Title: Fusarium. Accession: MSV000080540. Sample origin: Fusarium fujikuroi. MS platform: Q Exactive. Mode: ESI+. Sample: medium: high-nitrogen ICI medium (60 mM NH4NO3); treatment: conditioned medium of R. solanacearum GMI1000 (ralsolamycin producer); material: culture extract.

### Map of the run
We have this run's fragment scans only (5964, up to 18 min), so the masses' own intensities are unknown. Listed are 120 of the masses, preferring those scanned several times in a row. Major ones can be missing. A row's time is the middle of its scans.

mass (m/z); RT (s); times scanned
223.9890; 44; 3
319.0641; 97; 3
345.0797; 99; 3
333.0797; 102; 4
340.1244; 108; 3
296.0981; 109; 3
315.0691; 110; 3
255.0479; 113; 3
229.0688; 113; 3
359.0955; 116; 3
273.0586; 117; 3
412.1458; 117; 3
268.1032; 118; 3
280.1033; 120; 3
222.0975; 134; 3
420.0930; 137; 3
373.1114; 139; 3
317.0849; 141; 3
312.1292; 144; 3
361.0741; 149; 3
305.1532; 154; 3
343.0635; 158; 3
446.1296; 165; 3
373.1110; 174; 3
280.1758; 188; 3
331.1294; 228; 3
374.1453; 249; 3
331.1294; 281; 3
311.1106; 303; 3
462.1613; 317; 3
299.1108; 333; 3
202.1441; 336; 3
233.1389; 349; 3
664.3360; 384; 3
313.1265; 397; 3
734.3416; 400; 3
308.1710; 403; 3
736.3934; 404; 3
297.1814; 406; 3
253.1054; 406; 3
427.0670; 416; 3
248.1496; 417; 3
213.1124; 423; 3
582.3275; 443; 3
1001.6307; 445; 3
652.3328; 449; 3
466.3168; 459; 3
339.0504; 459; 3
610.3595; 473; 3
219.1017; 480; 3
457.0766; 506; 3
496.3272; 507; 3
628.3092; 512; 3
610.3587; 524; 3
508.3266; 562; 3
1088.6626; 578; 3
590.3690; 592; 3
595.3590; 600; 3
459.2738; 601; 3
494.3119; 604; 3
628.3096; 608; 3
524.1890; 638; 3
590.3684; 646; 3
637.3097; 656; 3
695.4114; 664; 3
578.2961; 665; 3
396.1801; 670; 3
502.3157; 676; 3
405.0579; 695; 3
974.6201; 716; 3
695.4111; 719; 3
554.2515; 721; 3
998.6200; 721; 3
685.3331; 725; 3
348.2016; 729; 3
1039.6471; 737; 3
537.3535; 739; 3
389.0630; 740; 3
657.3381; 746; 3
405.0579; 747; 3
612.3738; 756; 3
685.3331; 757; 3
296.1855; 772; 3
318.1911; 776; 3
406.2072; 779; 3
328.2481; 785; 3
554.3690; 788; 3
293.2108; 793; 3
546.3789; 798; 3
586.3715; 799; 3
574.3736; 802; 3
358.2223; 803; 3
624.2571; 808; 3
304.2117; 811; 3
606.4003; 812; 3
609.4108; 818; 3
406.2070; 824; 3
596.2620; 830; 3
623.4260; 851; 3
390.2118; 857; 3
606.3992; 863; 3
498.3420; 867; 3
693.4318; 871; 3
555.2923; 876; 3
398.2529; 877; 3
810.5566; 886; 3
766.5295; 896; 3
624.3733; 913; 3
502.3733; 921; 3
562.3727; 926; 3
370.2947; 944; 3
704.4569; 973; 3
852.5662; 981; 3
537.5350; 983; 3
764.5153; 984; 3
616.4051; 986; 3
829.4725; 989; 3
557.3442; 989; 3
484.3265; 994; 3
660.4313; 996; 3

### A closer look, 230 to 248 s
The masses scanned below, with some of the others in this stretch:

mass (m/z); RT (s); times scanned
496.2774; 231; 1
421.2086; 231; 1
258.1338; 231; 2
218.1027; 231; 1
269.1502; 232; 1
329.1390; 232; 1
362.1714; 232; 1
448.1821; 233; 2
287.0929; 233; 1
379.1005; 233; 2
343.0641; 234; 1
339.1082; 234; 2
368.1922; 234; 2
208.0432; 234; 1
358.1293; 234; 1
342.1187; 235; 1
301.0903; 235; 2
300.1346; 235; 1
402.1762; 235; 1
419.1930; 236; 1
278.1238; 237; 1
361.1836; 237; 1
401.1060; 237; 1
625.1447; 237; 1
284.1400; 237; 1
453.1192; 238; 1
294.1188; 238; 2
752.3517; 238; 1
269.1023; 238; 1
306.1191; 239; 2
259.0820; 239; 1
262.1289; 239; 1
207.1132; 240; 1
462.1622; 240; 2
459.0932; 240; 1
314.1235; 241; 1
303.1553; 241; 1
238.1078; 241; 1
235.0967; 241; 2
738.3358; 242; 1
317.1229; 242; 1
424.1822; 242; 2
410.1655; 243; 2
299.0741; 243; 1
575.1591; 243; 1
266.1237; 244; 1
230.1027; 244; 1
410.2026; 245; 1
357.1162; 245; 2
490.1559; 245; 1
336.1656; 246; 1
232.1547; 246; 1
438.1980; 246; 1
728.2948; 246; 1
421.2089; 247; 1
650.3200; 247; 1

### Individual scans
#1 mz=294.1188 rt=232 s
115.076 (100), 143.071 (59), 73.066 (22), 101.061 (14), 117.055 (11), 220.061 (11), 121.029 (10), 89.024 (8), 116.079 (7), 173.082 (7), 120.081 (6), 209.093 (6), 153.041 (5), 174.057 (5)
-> By mass alone: 117.055 C5H9O3+, 115.076 C6H11O2+, 101.061 C5H9O2+, 89.024 C3H5O3+. Tentative formulas, best first: C11H20NO8+, score 0.41; C12H24NO3S2+, score 0.09. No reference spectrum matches.

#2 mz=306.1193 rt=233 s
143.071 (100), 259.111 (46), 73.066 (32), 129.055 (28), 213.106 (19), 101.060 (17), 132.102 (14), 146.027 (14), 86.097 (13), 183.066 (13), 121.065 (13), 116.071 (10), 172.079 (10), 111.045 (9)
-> Best ion formula, uncertain: C12H20NO8+. The call may need more than this one scan.
Ranked candidates for C12H19NO8 [M+H]+:
  CC(C)CC(NC(=O)C(O)(CC(=O)O)CC(=O)O)C(=O)O (in silico): 0.06
  CC(C)CC(NC(=O)CC(O)(CC(=O)O)C(=O)O)C(=O)O (in silico): 0.04
  none of these: 0.90

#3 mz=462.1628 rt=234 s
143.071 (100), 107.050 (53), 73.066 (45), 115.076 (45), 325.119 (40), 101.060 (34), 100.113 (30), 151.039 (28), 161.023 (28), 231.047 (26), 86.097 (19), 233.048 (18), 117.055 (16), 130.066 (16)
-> By mass alone: 115.076 C6H11O2+, 107.050 C7H7O+, 101.060 C5H9O2+, 100.113 C6H14N+, 86.097 C5H12N+. No confident formula. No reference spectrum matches.

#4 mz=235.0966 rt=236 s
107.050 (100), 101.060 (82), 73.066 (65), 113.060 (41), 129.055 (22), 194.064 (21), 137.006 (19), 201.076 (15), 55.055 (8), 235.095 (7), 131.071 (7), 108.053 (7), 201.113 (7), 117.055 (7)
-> Best ion formula, uncertain: C13H15O4+. The call may need more than this one scan.

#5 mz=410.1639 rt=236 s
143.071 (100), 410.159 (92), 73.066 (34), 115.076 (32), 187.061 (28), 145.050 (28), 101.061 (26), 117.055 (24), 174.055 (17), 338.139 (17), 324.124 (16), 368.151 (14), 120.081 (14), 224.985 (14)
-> By mass alone: 120.081 C8H10N+, 117.055 C5H9O3+, 115.076 C6H11O2+, 101.061 C5H9O2+. No confident formula. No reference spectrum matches.

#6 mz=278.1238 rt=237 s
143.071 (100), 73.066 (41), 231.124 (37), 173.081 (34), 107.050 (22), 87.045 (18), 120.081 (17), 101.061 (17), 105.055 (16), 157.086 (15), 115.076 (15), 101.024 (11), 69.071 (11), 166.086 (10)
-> By mass alone: 115.076 C6H11O2+, 105.055 C4H9O3+, 101.061 C5H9O2+, 101.024 C4H5O3+, 87.045 C4H7O2+. No confident formula. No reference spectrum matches.

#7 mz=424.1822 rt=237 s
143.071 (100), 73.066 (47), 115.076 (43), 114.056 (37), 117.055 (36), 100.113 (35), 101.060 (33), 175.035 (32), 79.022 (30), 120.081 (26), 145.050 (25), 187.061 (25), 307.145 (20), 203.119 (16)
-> By mass alone: 117.055 C5H9O3+, 115.076 C6H11O2+, 114.056 C5H8NO2+, 101.060 C5H9O2+, 100.113 C6H14N+. No confident formula. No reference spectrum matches.

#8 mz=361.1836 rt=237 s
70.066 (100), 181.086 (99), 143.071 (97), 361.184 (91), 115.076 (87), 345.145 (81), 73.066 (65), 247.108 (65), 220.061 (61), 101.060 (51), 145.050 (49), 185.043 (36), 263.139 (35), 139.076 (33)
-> By mass alone: 115.076 C6H11O2+, 101.060 C5H9O2+. No confident formula. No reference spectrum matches.

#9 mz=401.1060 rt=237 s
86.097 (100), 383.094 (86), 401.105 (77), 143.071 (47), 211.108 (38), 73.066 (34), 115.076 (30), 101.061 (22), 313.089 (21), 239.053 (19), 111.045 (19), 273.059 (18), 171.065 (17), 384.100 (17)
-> By mass alone: 115.076 C6H11O2+, 111.045 C6H7O2+, 101.061 C5H9O2+, 86.097 C5H12N+. No confident formula. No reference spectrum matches.

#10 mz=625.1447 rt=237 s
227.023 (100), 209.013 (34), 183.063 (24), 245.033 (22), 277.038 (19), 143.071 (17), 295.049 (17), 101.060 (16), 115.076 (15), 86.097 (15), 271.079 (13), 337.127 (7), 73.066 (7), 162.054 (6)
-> By mass alone: 115.076 C6H11O2+, 101.060 C5H9O2+, 86.097 C5H12N+, 73.066 C4H9O+. No confident formula. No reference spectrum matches.

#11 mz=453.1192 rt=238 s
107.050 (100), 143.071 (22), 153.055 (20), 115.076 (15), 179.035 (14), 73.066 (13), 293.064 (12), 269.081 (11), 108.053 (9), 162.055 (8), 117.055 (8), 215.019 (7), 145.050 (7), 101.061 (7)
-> By mass alone: 117.055 C5H9O3+, 115.076 C6H11O2+, 107.050 C7H7O+, 101.061 C5H9O2+. No confident formula. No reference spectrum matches.

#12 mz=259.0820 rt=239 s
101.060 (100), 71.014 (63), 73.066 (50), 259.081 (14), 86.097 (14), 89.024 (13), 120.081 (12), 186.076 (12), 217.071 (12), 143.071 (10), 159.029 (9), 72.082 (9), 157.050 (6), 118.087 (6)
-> By mass alone: 120.081 C8H10N+, 101.060 C5H9O2+, 89.024 C3H5O3+. No confident formula. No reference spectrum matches.

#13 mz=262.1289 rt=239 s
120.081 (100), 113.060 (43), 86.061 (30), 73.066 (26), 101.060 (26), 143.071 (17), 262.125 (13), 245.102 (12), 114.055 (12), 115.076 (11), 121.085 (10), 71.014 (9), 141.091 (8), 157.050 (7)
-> Tentative formulas, best first: C11H20NO6+, score 0.73. Under C11H20NO6+: fragments: 120.081 C8H10N+, 113.060 C6H9O2+, 86.061 C4H8NO+. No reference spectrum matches.

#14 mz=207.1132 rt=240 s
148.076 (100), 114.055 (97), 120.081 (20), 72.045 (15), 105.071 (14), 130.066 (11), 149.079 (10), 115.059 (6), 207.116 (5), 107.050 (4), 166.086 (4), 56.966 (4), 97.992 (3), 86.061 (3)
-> Fragment formulas: 148.076 C9H10NO+, 120.081 C8H10N+, 114.055 C5H8NO2+. Tentatively N-Acetylkynuramine, CC(=O)NCCC(=O)c1ccccc1N (C11H14N2O2, [M+H]+).
Ranked candidates for C11H14N2O2 [M+H]+:
  N-Acetylkynuramine, CC(=O)NCCC(=O)c1ccccc1N: 0.64
  none of these: 0.36

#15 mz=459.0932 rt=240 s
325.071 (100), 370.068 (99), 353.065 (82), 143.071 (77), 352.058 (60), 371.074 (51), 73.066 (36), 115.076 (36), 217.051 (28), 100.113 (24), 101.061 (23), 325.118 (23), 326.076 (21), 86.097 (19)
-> By mass alone: 115.076 C6H11O2+, 101.061 C5H9O2+, 100.113 C6H14N+, 86.097 C5H12N+. No confident formula. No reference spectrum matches.

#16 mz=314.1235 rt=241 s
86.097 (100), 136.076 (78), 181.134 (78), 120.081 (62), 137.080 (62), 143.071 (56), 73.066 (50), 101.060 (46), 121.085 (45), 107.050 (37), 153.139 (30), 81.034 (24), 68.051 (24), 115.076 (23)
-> Fragment formulas: 136.076 C8H10NO+, 120.081 C8H10N+, 107.050 C7H7O+, 101.060 C5H9O2+, 86.097 C5H12N+, 73.066 C4H9O+. Best ion formula, uncertain: C14H20NO7+.

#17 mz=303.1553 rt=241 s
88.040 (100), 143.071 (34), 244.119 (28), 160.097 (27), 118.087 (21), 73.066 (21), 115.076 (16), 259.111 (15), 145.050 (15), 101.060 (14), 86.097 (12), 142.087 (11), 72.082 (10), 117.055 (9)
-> By mass alone: 118.087 C5H12NO2+, 115.076 C6H11O2+, 101.060 C5H9O2+, 88.040 C3H6NO2+, 86.097 C5H12N+. Tentative formulas, best first: C13H23N2O6+, score 0.19. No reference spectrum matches.

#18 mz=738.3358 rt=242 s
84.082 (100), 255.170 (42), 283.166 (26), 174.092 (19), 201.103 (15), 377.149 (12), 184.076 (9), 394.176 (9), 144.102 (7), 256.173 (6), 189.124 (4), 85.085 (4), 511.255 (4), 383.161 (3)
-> By mass alone: 144.102 C7H14NO2+, 84.082 C5H10N+. No confident formula. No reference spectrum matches.

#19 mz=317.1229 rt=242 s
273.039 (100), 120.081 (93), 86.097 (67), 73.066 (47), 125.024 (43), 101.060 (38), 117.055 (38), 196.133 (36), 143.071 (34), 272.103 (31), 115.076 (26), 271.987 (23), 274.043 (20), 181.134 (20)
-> Neutral losses: CH3NO to 272.103. By mass alone: 125.024 C6H5O3+, 120.081 C8H10N+, 117.055 C5H9O3+, 101.060 C5H9O2+, 86.097 C5H12N+. No confident formula. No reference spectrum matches.

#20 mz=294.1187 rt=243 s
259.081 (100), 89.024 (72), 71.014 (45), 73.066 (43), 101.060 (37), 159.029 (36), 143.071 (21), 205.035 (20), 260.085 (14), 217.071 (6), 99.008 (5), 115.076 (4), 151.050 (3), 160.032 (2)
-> By mass alone: 101.060 C5H9O2+, 89.024 C3H5O3+. No confident formula. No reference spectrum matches.

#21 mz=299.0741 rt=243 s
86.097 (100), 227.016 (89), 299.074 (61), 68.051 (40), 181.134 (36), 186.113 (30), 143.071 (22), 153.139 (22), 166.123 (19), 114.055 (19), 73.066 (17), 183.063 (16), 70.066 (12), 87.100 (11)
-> By mass alone: 114.055 C5H8NO2+, 86.097 C5H12N+. No confident formula. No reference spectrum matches.

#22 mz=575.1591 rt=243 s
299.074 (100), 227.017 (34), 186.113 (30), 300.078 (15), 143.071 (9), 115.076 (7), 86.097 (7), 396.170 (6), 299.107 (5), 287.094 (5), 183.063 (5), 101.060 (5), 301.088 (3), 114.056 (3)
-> By mass alone: 115.076 C6H11O2+, 86.097 C5H12N+. No confident formula. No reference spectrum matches.

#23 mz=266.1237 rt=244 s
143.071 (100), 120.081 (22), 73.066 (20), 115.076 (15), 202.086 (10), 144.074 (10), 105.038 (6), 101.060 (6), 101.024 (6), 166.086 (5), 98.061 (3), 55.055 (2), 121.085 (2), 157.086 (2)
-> Tentative formulas, best first: C10H20NO7+, score 0.63. Under C10H20NO7+: peaks explained: 115.076 C6H11O2+, 101.060 C5H9O2+, 101.024 C4H5O3+, 73.066 C4H9O+. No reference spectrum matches.

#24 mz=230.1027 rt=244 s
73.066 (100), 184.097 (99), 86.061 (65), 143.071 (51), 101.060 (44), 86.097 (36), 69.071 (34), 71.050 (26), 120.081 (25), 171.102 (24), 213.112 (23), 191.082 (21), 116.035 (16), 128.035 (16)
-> Neutral losses: CH2O2 to 184.097, C5H7NO3 to 101.060. Peaks explained: 184.097 C9H14NO3+, 86.061 C4H8NO+, 73.066 C4H9O+. Best ion formula, uncertain: C10H16NO5+.

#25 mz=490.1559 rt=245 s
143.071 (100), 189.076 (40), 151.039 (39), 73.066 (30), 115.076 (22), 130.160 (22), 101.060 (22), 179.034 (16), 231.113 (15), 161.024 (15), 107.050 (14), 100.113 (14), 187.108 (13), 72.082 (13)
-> By mass alone: 130.160 C8H20N+, 115.076 C6H11O2+, 107.050 C7H7O+, 101.060 C5H9O2+, 100.113 C6H14N+. No confident formula. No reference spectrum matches.

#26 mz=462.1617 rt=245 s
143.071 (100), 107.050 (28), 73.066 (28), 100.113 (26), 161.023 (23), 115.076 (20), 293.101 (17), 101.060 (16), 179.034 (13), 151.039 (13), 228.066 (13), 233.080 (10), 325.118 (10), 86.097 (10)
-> By mass alone: 115.076 C6H11O2+, 107.050 C7H7O+, 101.060 C5H9O2+, 100.113 C6H14N+, 86.097 C5H12N+. No confident formula. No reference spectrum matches.

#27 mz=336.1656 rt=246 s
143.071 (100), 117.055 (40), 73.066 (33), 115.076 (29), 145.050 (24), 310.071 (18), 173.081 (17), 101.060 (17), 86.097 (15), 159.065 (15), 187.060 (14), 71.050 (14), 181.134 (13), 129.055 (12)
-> By mass alone: 129.055 C6H9O3+, 117.055 C5H9O3+, 115.076 C6H11O2+, 101.060 C5H9O2+, 86.097 C5H12N+. No confident formula. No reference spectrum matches.

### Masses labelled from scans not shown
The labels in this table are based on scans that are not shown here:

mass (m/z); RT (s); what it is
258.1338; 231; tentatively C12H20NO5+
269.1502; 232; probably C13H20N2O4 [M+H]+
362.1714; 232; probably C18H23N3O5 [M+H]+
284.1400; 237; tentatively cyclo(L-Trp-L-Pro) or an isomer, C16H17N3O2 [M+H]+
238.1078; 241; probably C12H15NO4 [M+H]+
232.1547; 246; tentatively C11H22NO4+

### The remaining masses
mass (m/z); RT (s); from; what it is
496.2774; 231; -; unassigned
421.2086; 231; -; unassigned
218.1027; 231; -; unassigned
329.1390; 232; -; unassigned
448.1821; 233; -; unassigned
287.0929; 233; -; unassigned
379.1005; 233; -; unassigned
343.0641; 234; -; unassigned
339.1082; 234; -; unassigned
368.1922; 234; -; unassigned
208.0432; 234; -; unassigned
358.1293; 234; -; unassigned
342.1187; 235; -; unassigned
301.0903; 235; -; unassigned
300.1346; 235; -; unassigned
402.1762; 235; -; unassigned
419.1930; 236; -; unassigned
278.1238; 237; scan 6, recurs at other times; unassigned (perhaps background, or a peak's tail)
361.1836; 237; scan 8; unassigned
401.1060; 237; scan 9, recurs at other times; unassigned (perhaps background, or a peak's tail)
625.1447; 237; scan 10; unassigned
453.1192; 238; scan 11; unassigned
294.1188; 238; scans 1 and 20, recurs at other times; unassigned (perhaps background, or a peak's tail)
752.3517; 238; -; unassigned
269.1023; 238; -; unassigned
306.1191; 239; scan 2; tentatively C12H20NO8+
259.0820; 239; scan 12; unassigned
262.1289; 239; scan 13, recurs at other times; unassigned (perhaps background, or a peak's tail)
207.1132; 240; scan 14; tentatively N-Acetylkynuramine, C11H14N2O2 [M+H]+
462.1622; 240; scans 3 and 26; unassigned
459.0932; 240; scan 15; unassigned
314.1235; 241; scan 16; tentatively C14H20NO7+
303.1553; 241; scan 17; unassigned
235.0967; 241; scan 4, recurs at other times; tentatively C13H15O4+ (perhaps background, or a peak's tail)
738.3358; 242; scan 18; unassigned
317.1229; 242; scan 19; unassigned
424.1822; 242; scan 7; unassigned
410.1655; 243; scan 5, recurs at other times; unassigned (perhaps background, or a peak's tail)
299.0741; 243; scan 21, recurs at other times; unassigned (perhaps background, or a peak's tail)
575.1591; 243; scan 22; unassigned
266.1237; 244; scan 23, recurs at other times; unassigned (perhaps background, or a peak's tail)
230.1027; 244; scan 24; tentatively C10H16NO5+
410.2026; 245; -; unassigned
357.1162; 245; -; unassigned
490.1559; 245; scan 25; unassigned
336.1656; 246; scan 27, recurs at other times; unassigned (perhaps background, or a peak's tail)
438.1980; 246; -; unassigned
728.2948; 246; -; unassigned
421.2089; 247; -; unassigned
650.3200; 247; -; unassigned